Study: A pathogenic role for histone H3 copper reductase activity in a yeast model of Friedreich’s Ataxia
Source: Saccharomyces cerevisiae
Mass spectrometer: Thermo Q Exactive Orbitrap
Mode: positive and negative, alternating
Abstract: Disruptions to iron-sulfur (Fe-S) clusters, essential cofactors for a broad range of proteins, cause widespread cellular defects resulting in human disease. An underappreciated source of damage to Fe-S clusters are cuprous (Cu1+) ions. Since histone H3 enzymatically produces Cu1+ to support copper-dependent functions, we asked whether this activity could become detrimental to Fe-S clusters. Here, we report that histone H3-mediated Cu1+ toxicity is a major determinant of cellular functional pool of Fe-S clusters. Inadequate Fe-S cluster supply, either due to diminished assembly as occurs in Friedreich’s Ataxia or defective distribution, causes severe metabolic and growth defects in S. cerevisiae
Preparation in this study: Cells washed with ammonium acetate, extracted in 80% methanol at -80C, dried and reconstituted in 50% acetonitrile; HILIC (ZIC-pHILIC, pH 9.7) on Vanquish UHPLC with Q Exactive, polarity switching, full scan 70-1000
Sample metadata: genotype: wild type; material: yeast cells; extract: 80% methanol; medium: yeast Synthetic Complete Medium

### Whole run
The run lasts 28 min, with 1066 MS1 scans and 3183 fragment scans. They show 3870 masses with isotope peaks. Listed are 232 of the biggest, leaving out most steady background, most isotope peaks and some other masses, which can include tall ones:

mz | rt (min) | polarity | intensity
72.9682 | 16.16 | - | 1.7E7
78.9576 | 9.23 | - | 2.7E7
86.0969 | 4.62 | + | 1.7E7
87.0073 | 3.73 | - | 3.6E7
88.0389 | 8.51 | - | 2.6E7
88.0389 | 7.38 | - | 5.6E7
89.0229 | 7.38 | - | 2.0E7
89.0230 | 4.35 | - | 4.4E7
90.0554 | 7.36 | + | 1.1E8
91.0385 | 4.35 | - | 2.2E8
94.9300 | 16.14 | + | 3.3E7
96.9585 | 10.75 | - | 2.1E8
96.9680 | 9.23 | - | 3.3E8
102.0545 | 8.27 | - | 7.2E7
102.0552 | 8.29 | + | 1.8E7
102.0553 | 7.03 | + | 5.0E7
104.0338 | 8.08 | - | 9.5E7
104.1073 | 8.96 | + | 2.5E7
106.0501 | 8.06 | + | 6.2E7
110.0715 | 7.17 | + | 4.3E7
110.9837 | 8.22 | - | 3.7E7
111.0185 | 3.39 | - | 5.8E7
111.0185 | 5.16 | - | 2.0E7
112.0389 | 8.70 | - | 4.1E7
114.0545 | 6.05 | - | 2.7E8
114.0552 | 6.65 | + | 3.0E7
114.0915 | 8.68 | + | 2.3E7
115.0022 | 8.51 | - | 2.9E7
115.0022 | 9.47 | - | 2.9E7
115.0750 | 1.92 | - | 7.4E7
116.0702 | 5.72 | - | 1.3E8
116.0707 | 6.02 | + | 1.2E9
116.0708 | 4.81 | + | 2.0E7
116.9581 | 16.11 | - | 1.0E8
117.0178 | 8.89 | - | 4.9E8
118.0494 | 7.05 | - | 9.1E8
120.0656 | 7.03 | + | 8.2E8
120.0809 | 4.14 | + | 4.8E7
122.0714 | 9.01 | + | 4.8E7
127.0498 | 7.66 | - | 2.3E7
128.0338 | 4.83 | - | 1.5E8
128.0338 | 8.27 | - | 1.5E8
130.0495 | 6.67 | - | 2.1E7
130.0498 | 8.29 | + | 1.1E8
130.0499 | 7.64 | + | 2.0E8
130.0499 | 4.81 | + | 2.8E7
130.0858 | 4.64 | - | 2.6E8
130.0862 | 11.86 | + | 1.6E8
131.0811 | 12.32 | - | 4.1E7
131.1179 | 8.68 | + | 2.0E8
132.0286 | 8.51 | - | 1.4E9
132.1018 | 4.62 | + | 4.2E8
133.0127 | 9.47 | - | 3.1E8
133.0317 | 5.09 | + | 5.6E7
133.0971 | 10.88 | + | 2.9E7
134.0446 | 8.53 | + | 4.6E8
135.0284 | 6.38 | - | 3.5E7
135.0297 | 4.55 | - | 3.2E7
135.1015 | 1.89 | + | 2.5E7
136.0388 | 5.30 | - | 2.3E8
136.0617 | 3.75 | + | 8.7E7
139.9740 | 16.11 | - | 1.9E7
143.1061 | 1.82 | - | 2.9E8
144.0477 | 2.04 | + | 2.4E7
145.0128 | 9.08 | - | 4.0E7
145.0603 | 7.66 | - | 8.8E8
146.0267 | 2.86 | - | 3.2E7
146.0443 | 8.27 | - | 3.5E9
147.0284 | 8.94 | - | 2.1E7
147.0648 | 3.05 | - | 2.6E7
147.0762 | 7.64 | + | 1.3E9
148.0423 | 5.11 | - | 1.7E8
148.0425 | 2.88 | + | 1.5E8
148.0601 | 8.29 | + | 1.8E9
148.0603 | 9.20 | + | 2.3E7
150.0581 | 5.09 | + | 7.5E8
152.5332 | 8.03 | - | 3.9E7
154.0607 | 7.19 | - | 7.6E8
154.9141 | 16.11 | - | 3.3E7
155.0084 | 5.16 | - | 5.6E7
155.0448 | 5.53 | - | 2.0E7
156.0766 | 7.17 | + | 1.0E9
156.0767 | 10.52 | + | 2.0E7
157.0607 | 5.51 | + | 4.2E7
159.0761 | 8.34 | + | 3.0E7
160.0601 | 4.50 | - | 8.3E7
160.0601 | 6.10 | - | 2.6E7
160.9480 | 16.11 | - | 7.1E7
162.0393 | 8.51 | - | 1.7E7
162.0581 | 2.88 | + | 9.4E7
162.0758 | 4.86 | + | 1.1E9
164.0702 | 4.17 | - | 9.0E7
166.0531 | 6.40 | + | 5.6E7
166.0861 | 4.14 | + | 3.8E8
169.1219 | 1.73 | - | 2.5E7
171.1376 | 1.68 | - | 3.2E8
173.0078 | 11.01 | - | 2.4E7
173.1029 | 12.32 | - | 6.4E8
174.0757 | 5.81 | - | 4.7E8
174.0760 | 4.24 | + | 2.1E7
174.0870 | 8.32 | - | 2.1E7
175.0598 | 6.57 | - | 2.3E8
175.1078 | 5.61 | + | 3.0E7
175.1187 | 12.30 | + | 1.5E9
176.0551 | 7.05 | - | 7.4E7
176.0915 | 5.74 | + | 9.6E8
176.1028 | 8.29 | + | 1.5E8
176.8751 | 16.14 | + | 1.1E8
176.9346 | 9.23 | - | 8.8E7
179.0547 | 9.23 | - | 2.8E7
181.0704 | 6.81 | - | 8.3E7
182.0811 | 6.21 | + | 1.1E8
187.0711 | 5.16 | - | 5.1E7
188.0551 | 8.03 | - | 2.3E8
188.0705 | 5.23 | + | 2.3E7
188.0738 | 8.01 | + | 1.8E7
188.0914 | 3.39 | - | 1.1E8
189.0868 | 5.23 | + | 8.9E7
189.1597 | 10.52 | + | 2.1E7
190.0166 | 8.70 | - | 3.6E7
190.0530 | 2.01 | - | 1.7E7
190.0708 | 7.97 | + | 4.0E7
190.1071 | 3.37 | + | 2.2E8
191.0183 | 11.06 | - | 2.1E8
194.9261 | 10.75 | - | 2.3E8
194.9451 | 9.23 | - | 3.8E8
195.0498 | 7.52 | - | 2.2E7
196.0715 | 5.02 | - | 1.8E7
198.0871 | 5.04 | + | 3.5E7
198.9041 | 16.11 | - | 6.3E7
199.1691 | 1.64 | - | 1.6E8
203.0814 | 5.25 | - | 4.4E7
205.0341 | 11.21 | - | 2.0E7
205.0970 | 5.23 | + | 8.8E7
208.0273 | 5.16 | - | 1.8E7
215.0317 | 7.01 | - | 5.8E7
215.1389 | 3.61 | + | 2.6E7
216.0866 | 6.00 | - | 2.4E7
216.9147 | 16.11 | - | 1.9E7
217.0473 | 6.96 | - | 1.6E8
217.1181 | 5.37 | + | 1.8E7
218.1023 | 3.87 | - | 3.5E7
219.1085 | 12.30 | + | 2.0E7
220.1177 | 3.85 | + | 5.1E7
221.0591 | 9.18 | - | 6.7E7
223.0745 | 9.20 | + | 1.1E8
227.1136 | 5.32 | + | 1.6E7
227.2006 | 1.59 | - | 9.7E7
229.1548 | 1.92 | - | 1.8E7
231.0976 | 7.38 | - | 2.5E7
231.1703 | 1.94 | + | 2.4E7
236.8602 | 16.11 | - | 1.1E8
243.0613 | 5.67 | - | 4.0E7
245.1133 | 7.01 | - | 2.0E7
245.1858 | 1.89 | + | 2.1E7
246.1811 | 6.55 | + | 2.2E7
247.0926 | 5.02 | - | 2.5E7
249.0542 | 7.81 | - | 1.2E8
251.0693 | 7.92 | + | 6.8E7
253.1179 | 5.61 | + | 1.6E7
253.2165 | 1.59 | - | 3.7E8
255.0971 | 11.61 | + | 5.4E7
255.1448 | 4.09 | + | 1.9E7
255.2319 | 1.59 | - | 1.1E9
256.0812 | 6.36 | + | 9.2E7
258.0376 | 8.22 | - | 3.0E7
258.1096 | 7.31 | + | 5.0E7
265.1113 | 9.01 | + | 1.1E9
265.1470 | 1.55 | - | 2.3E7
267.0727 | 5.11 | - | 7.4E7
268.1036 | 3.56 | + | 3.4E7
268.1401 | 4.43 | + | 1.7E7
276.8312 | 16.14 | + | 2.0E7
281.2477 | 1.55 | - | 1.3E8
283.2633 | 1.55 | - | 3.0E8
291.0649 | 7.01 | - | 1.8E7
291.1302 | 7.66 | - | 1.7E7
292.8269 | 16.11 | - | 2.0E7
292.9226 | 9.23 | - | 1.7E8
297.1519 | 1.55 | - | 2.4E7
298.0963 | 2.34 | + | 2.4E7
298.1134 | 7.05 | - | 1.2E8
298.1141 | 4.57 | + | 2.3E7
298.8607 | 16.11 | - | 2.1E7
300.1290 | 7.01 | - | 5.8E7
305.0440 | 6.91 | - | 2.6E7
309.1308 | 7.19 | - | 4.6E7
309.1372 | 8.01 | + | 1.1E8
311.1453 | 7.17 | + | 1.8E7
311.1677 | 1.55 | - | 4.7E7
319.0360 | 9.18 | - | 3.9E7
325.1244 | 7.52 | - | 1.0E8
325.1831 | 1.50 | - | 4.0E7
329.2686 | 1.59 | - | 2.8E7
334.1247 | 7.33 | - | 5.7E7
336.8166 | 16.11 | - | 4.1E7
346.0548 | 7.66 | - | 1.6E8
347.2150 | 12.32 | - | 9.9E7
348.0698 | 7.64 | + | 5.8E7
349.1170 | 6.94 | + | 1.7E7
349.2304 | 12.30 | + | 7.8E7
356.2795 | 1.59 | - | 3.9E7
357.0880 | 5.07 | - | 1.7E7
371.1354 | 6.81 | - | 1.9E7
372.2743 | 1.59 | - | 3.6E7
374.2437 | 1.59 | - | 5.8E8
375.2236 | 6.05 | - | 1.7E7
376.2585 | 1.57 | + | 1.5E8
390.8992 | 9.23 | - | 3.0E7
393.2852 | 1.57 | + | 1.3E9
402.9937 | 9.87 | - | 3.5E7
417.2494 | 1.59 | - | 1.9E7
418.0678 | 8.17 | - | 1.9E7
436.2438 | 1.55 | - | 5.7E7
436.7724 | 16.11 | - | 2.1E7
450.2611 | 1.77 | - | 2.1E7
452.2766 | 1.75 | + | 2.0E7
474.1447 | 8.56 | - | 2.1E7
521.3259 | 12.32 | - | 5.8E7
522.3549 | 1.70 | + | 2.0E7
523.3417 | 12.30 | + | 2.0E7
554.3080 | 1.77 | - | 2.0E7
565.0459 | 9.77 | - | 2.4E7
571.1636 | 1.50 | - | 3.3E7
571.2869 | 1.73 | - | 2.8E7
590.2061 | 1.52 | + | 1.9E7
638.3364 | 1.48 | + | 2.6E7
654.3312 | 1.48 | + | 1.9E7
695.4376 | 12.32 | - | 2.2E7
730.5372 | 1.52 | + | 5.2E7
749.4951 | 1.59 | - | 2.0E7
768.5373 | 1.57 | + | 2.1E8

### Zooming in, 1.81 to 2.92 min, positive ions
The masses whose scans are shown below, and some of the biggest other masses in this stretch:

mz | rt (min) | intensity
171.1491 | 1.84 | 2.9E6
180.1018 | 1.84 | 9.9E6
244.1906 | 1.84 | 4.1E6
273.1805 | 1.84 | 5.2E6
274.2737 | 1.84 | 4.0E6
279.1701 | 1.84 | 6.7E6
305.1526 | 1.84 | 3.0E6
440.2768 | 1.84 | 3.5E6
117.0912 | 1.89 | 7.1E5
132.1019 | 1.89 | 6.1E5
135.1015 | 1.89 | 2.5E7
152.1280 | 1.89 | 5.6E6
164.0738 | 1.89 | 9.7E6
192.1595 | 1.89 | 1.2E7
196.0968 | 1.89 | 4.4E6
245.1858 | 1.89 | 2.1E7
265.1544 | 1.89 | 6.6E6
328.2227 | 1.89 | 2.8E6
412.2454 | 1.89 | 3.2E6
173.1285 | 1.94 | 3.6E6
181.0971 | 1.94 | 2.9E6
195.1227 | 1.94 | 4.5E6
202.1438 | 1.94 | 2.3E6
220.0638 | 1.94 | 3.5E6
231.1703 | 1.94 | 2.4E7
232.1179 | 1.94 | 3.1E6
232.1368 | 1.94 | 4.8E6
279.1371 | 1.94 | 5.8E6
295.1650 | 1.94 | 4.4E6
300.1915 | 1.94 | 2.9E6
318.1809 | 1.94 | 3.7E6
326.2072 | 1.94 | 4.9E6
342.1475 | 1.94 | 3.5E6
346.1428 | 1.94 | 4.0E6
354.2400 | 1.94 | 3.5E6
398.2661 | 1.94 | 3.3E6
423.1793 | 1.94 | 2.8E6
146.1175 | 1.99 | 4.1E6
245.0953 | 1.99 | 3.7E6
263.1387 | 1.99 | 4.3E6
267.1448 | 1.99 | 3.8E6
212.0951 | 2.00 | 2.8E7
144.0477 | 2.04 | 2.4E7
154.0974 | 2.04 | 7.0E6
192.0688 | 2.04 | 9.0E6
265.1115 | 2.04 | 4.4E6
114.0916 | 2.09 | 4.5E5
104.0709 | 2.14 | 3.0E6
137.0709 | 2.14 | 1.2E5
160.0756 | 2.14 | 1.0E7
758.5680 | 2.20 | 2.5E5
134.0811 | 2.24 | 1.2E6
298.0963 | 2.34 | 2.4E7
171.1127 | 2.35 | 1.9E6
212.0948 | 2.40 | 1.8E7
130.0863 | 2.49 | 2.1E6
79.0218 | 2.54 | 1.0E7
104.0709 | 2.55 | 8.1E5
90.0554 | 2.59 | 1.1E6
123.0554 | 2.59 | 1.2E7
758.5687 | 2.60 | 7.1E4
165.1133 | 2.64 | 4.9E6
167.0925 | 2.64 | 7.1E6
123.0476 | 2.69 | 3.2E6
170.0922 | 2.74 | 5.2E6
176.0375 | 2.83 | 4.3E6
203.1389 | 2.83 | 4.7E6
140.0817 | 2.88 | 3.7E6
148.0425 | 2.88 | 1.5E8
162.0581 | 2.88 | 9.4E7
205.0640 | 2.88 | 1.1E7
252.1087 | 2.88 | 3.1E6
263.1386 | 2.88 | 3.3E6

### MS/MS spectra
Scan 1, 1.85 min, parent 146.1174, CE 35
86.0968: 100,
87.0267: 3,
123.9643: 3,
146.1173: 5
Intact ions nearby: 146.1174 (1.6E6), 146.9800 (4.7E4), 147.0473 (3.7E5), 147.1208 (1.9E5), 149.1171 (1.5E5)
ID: Ion formula C7H16NO2+; adduct and structure open.
Peak assignments: 86.0968: C5H12N+ (C2H4O2 lost) | 146.1173: C7H16NO2+ precursor

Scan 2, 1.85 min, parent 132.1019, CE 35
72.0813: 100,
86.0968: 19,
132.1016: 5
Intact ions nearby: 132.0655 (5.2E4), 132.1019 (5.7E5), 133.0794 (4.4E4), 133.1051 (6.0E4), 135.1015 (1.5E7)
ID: Ion C6H14NO2+, likely [M+H]+ of C6H13NO2; structure open.
Peak assignments: 72.0813: C4H10N+ (C2H4O2 lost) | 86.0968: C5H12N+ (CH2O2 lost) | 132.1016: C6H14NO2+ precursor
Structure candidates for C6H13NO2 [M+H]+, most likely first: Valine methyl ester, COC(=O)C(N)C(C)C, p=46% | beta-Homovaline, CC(C)C(N)CC(=O)O, p=4% | other, p=50%

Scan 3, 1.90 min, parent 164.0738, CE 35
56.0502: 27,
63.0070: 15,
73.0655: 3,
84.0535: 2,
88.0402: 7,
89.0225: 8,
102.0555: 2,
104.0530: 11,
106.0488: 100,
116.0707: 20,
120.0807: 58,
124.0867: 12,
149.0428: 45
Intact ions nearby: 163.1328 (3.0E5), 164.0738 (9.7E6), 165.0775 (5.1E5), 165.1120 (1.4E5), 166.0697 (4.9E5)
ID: Tentative composition C6H14NO2S+. Much of the strong signal is not assigned to this ion.

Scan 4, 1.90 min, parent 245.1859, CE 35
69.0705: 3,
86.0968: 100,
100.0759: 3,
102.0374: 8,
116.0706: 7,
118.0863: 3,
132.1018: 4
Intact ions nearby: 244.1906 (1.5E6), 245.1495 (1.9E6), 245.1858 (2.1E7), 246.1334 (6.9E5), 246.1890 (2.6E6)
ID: Ion C12H25N2O3+, likely [M+H]+ of C12H24N2O3; structure open.
Peak assignments: 86.0968: C5H12N+ | 116.0706: C5H10NO2+ | 132.1018: C6H14NO2+
Structure candidates for C12H24N2O3 [M+H]+, most likely first: Isoleucylisoleucine, CCC(C)C(N)C(=O)NC(C(=O)O)C(C)CC, p=6% | Leucylleucine, CC(C)CC(N)C(=O)NC(CC(C)C)C(=O)O, p=5% | H-Leu-Ile-OH, CCC(C)C(NC(=O)C(N)CC(C)C)C(=O)O, p=5% | H-Ile-Leu-OH, CCC(C)C(N)C(=O)NC(CC(C)C)C(=O)O, p=4% | other, p=80%

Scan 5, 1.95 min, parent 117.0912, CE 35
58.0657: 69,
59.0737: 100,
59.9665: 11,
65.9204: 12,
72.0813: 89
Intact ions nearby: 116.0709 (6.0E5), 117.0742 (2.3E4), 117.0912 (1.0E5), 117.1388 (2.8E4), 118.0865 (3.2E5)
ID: Tentative composition C6H13O2+. Much of the strong signal is not assigned to this ion.

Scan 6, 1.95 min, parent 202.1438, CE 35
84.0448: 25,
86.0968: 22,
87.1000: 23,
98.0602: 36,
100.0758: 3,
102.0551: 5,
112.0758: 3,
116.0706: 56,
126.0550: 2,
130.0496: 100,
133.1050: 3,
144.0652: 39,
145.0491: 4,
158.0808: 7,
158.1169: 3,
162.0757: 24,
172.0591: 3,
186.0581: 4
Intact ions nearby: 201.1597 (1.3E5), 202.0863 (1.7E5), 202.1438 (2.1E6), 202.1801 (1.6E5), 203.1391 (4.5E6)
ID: Tentative composition C10H20NO3+.
Peak assignments: 84.0448: C4H6NO+ | 86.0968: C5H12N+ | 98.0602: C5H8NO+ | 102.0551: C4H8NO2+ | 116.0706: C5H10NO2+ (C5H10O lost) | 130.0496: C5H8NO3+ (C5H12 lost) | 144.0652: C6H10NO3+ (C4H10 lost) | 158.0808: C7H12NO3+ (C3H8 lost)

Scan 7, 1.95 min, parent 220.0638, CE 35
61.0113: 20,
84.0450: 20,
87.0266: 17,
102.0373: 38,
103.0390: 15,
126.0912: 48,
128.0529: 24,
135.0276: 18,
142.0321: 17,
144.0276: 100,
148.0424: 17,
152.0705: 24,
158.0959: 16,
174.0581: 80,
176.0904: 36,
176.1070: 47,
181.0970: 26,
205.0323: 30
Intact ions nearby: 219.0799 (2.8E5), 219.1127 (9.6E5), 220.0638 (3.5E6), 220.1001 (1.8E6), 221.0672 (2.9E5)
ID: Tentative composition C8H14NO4S+. This spectrum alone may not be enough to confirm it.
Peak assignments: 61.0113: C2H5S+ | 84.0450: C4H6NO+ | 87.0266: C4H7S+ | 102.0373: C4H8NS+ | 126.0912: C7H12NO+ (CH2O3S lost) | 128.0529: C6H10NS+ (C2H4O4 lost) | 142.0321: C6H8NOS+ (C2H6O3 lost) | 148.0424: C5H10NO2S+ (C3H4O2 lost) | 152.0705: C8H10NO2+ | 174.0581: C7H12NO2S+ (CH2O2 lost) | 176.0904: C7H14NO4+ (CS lost)

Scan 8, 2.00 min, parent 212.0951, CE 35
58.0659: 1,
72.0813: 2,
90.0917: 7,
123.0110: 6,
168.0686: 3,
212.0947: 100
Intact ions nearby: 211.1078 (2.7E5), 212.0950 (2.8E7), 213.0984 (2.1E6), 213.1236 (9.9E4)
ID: Ion formula C7H18NO4S+; adduct and structure open.
Peak assignments: 58.0659: C3H8N+ | 72.0813: C4H10N+ | 90.0917: C4H12NO+ | 123.0110: C3H7O3S+ (C4H11NO lost) | 168.0686: C5H14NO3S+ (C2H4O lost) | 212.0947: C7H18NO4S+ precursor

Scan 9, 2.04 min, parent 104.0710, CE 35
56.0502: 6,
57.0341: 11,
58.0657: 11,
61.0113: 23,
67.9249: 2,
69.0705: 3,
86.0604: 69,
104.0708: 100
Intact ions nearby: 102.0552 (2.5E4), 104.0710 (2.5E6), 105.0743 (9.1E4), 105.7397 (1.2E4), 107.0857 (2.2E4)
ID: Ion C4H10NO2+, likely [M+H]+ of C4H9NO2; structure open.
Peak assignments: 56.0502: C3H6N+ (CH4O2 lost) | 57.0341: C3H5O+ (CH5NO lost) | 58.0657: C3H8N+ (CH2O2 lost) | 86.0604: C4H8NO+ (H2O lost) | 104.0708: C4H10NO2+ precursor
Structure candidates for C4H9NO2 [M+H]+, most likely first: 3-aminoisobutanoic acid, CC(CN)C(=O)O, p=40% | other, p=60%

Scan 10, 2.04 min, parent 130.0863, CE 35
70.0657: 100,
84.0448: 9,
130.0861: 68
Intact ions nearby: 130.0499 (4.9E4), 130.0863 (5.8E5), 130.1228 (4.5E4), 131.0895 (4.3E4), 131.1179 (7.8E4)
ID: Ion formula C6H12NO2+; adduct and structure open.
Peak assignments: 70.0657: C4H8N+ (C2H4O2 lost) | 84.0448: C4H6NO+ (C2H6O lost) | 130.0861: C6H12NO2+ precursor

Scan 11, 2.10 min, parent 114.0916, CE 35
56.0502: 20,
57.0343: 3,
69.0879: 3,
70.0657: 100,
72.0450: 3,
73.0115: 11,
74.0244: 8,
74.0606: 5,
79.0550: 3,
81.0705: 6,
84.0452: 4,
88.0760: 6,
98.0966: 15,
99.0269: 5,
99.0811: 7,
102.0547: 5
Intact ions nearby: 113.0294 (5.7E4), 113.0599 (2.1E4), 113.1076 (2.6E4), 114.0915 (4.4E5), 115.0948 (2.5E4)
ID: Ion C6H12NO+, likely [M+H]+ of C6H11NO; structure open.
Peak assignments: 56.0502: C3H6N+ (C3H6O lost) | 70.0657: C4H8N+ (C2H4O lost) | 74.0606: C3H8NO+ (C3H4 lost) | 84.0452: C4H6NO+ (C2H6 lost) | 88.0760: C4H10NO+ (C2H2 lost)
Structure candidates for C6H13NO2 [M+H-H2O]+, most likely first: 4-(2-Hydroxyethyl)morpholine, OCCN1CCOCC1, p=10% | other, p=90%

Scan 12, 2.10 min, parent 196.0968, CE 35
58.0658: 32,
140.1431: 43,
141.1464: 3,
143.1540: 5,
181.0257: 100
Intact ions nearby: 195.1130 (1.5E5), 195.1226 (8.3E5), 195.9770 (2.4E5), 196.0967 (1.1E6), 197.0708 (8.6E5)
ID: Low-mass fragments fit 58.0658 C3H8N+.

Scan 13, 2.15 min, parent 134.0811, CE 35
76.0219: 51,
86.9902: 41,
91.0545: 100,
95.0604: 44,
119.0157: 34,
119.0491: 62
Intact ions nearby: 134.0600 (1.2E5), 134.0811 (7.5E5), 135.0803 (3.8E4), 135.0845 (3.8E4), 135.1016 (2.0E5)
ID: Tentative composition C5H12NO3+. Much of the strong signal is not assigned to this ion.

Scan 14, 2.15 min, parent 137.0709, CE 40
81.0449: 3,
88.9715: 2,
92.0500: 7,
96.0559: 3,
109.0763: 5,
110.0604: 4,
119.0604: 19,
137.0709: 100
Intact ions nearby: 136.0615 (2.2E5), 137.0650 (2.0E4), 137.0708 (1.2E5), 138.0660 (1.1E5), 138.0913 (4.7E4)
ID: Ion formula C7H9N2O+; adduct and structure open.
Peak assignments: 81.0449: C4H5N2+ (C3H4O lost) | 92.0500: C6H6N+ (CH3NO lost) | 109.0763: C6H9N2+ (CO lost) | 110.0604: C6H8NO+ (HCN lost) | 119.0604: C7H7N2+ (H2O lost) | 137.0709: C7H9N2O+ precursor

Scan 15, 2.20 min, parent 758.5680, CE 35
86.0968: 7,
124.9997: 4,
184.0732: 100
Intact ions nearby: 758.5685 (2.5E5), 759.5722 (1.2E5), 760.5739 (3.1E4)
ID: phosphatidylcholine; PC 34:2; C42H80NO8P; [M+H]+. Sum composition; the individual chains are not resolved.
Peak assignments: 86.0968: C5H12N+ | 184.0732: C5H15NO4P+

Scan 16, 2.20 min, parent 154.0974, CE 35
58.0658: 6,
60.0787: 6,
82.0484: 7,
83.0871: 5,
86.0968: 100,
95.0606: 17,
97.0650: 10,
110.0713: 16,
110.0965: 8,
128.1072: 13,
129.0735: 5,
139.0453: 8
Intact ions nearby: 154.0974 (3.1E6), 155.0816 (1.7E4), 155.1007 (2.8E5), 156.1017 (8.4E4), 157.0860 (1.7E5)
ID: Tentative composition C7H12N3O+.
Peak assignments: 58.0658: C3H8N+ (C4H4N2O lost) | 86.0968: C5H12N+ (C2N2O lost) | 95.0606: C5H7N2+ (C2H5NO lost) | 97.0650: C6H9O+ (CH3N3 lost) | 110.0713: C5H8N3+ (C2H4O lost)

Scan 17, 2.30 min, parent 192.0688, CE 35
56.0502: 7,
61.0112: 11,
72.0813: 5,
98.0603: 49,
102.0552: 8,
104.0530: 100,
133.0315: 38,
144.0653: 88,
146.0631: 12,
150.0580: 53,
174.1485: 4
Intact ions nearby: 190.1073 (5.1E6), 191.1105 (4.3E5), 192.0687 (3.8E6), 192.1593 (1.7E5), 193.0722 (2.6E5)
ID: [M+H]+, C7H13NO3S, CSCCC(NC(C)=O)C(=O)O, N-acetyl-dl-methionine [level 2] Alternative with the same formula: CCCC(=O)NC(CS)C(=O)O.
Peak assignments: 56.0502: C3H6N+ | 61.0112: C2H5S+ | 98.0603: C5H8NO+ (C2H6O2S lost) | 102.0552: C4H8NO2+ (C3H6OS lost) | 104.0530: C4H10NS+ (C3H4O3 lost) | 133.0315: C5H9O2S+ (C2H5NO lost) | 144.0653: C6H10NO3+ (CH4S lost) | 146.0631: C6H12NOS+ (CH2O2 lost) | 150.0580: C5H12NO2S+ (C2H2O lost)

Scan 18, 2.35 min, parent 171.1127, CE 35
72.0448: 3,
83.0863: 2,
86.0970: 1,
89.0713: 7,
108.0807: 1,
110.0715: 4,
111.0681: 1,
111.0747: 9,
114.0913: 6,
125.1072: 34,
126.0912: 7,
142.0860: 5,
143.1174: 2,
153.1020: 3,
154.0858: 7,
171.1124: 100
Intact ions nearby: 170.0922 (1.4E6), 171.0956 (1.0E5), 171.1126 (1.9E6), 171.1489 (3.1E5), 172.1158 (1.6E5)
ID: Ion formula C8H15N2O2+; adduct and structure open.
Peak assignments: 72.0448: C3H6NO+ (C5H9NO lost) | 83.0863: C6H11+ (C2H4N2O2 lost) | 89.0713: C3H9N2O+ (C5H6O lost) | 108.0807: C7H10N+ (CH5NO2 lost) | 114.0913: C6H12NO+ (C2H3NO lost) | 125.1072: C7H13N2+ (CH2O2 lost) | 126.0912: C7H12NO+ (CH3NO lost) | 142.0860: C7H12NO2+ (CH3N lost) | 143.1174: C7H15N2O+ (CO lost) | 153.1020: C8H13N2O+ (H2O lost) | 154.0858: C8H12NO2+ (NH3 lost) | 171.1124: C8H15N2O2+ precursor

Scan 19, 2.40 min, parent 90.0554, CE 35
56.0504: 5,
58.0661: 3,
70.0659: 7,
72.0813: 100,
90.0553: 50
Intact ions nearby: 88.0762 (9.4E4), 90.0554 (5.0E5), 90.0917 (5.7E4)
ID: Ion formula C3H8NO2+; adduct and structure open.

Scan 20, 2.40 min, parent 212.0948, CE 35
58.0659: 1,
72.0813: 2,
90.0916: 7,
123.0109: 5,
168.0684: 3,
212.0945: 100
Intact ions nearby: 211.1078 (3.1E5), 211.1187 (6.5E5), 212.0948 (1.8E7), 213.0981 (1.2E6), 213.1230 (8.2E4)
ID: Ion formula C7H18NO4S+; adduct and structure open.
Peak assignments: 58.0659: C3H8N+ | 72.0813: C4H10N+ | 90.0916: C4H12NO+ | 123.0109: C3H7O3S+ (C4H11NO lost) | 168.0684: C5H14NO3S+ (C2H4O lost) | 212.0945: C7H18NO4S+ precursor

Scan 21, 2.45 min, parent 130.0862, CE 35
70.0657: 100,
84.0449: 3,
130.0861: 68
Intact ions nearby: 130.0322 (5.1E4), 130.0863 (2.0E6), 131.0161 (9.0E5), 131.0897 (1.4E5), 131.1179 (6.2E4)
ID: Ion formula C6H12NO2+; adduct and structure open.
Peak assignments: 70.0657: C4H8N+ (C2H4O2 lost) | 130.0861: C6H12NO2+ precursor

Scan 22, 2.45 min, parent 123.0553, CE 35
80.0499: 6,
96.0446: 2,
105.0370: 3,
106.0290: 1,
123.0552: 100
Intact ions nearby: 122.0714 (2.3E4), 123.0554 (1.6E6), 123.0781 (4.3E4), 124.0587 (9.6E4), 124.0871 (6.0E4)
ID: Ion C6H7N2O+, likely [M+H]+ of C6H6N2O; structure open.
Peak assignments: 80.0499: C5H6N+ (HNCO lost) | 96.0446: C5H6NO+ (HCN lost) | 106.0290: C6H4NO+ (NH3 lost) | 123.0552: C6H7N2O+ precursor
Structure candidates for C6H6N2O [M+H]+, most likely first: Nicotinamide, NC(=O)c1cccnc1, p=44% | Isonicotinamide, NC(=O)c1ccncc1, p=14% | other, p=42%

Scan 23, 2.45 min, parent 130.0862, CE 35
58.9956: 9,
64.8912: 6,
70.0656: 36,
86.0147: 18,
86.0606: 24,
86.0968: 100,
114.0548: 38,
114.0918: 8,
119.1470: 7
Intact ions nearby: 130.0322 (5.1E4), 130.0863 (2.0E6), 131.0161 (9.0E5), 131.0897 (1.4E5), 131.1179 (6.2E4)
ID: Ion formula C6H12NO2+; adduct and structure open.
Peak assignments: 70.0656: C4H8N+ (C2H4O2 lost) | 86.0606: C4H8NO+ (C2H4O lost) | 86.0968: C5H12N+ (CO2 lost) | 114.0548: C5H8NO2+ (CH4 lost)

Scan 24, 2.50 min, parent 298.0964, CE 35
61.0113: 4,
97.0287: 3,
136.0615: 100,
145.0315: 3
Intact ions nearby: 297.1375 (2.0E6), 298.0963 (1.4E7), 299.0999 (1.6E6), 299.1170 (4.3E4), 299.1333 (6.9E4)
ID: Neutral formula C11H15N5O3S ([M+H]+); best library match 5'-methylthioadenosine, SMILES OC1C(O)C(CSC)OC1n1cnc2c(N)ncnc21.
Peak assignments: 61.0113: C2H5S+ | 97.0287: C5H5O2+ | 136.0615: C5H6N5+ protonated adenine | 145.0315: C6H9O2S+

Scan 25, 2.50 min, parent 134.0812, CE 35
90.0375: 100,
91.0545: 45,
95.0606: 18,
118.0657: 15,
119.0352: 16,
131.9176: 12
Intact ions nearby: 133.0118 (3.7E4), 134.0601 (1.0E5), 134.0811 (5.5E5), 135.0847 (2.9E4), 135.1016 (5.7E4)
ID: Tentative composition C5H12NO3+. Much of the strong signal is not assigned to this ion.

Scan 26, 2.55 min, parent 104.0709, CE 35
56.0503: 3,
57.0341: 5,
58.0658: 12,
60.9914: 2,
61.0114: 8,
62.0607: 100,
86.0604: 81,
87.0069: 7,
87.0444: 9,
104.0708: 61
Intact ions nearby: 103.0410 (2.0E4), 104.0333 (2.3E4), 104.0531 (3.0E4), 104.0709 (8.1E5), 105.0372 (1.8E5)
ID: Ion formula C4H10NO2+; adduct and structure open.
Peak assignments: 57.0341: C3H5O+ (CH5NO lost) | 58.0658: C3H8N+ (CH2O2 lost) | 62.0607: C2H8NO+ (C2H2O lost) | 86.0604: C4H8NO+ (H2O lost) | 87.0444: C4H7O2+ (NH3 lost) | 104.0708: C4H10NO2+ precursor
Structure candidates for C4H9NO2 [M+H]+, most likely first: N-(2-Hydroxyethyl)acetamide, CC(=O)NCCO, p=21% | other, p=79%

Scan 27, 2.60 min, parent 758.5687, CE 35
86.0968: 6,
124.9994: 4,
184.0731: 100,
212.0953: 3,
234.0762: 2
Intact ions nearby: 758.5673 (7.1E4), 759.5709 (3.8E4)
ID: [M+H]+ of PC 34:2, C42H80NO8P (rule-based lipid annotation).
Peak assignments: 86.0968: C5H12N+ | 124.9994: C2H6O4P+ | 184.0731: C5H15NO4P+

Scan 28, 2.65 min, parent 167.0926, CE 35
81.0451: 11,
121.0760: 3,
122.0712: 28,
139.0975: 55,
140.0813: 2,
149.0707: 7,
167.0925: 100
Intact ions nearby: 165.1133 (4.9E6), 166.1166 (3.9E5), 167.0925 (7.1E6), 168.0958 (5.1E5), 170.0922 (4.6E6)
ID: Tentatively 4-amino-5-formamidomethyl-2-methylpyrimidine, Cc1ncc(CNC=O)c(N)n1 (C7H10N4O, [M+H]+).
Peak assignments: 81.0451: C4H5N2+ (C3H6N2O lost) | 122.0712: C6H8N3+ (CH3NO lost) | 139.0975: C6H11N4+ (CO lost) | 140.0813: C6H10N3O+ (HCN lost) | 167.0925: C7H11N4O+ precursor
Structure candidates for C7H10N4O [M+H]+, most likely first: 4-amino-5-formamidomethyl-2-methylpyrimidine, Cc1ncc(CNC=O)c(N)n1, p=65% | other, p=35%

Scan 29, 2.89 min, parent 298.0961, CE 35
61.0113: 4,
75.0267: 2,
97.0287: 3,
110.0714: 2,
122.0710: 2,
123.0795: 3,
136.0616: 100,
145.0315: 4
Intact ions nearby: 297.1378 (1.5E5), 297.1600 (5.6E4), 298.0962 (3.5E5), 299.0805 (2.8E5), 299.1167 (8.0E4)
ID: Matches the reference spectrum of 5'-methylthioadenosine. Formula C11H15N5O3S, ion [M+H]+, structure CSCC1OC(n2cnc3c(N)ncnc32)C(O)C1O. Stereochemistry is not determined.
Peak assignments: 61.0113: C2H5S+ | 75.0267: C3H7S+ | 97.0287: C5H5O2+ | 136.0616: C5H6N5+ protonated adenine | 145.0315: C6H9O2S+

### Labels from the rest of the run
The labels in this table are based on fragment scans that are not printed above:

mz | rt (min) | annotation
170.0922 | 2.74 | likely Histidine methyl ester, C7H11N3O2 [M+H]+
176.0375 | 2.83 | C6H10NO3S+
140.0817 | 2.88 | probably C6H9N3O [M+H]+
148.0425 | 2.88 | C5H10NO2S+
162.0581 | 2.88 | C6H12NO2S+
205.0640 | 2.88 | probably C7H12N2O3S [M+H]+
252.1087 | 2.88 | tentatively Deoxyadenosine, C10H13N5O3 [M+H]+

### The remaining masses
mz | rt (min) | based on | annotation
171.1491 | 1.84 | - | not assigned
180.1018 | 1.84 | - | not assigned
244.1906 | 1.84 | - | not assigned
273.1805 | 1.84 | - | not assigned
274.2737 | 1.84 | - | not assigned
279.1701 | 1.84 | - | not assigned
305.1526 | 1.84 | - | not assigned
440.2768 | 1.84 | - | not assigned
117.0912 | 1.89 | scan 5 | tentatively C6H13O2+ (the spectrum may be mixed)
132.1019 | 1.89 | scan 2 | probably C6H13NO2 [M+H]+
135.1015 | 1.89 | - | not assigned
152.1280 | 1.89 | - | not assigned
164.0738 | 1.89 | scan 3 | tentatively C6H14NO2S+ (the spectrum may be mixed)
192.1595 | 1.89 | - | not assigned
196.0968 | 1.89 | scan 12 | not assigned
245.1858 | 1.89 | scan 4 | probably C12H24N2O3 [M+H]+
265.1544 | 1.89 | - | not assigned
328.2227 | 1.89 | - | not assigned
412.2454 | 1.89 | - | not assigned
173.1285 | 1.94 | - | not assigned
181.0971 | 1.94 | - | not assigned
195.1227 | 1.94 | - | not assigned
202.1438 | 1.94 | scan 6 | tentatively C10H20NO3+
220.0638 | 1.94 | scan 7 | tentatively C8H14NO4S+
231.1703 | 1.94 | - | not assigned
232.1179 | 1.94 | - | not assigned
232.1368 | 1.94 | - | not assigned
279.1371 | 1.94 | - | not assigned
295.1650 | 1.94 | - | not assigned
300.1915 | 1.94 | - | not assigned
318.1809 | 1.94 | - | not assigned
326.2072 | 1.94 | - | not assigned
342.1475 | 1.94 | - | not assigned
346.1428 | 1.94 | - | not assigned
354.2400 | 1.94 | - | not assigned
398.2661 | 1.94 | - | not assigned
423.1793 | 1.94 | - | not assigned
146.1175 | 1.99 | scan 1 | C7H16NO2+
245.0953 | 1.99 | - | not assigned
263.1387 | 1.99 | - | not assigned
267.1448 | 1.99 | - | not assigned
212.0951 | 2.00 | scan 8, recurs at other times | C7H18NO4S+ (perhaps background, or a peak's tail)
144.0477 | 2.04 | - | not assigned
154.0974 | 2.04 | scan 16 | tentatively C7H12N3O+
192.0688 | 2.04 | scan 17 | putatively N-acetyl-dl-methionine or an isomer, C7H13NO3S [M+H]+
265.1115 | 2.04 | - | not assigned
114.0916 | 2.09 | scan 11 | probably C6H11NO [M+H]+
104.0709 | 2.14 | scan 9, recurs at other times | probably C4H9NO2 [M+H]+ (perhaps background, or a peak's tail)
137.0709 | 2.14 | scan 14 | C7H9N2O+
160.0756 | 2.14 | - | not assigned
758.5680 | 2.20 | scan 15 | PC 34:2, C42H80NO8P [M+H]+
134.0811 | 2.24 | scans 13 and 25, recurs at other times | tentatively C5H12NO3+ (the spectrum may be mixed) (perhaps background, or a peak's tail)
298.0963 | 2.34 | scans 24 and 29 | putatively 5'-methylthioadenosine, C11H15N5O3S [M+H]+
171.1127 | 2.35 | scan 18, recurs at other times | C8H15N2O2+ (perhaps background, or a peak's tail)
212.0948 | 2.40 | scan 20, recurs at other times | C7H18NO4S+ (perhaps background, or a peak's tail)
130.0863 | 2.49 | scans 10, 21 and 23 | C6H12NO2+
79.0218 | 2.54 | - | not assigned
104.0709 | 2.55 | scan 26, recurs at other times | C4H10NO2+ (perhaps background, or a peak's tail)
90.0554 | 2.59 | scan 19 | probably C3H8NO2+
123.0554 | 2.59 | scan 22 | probably C6H6N2O [M+H]+
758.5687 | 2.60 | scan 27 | PC 34:2, C42H80NO8P [M+H]+
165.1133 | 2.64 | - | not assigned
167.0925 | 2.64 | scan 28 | tentatively 4-amino-5-formamidomethyl-2-methylpyrimidine, C7H10N4O [M+H]+
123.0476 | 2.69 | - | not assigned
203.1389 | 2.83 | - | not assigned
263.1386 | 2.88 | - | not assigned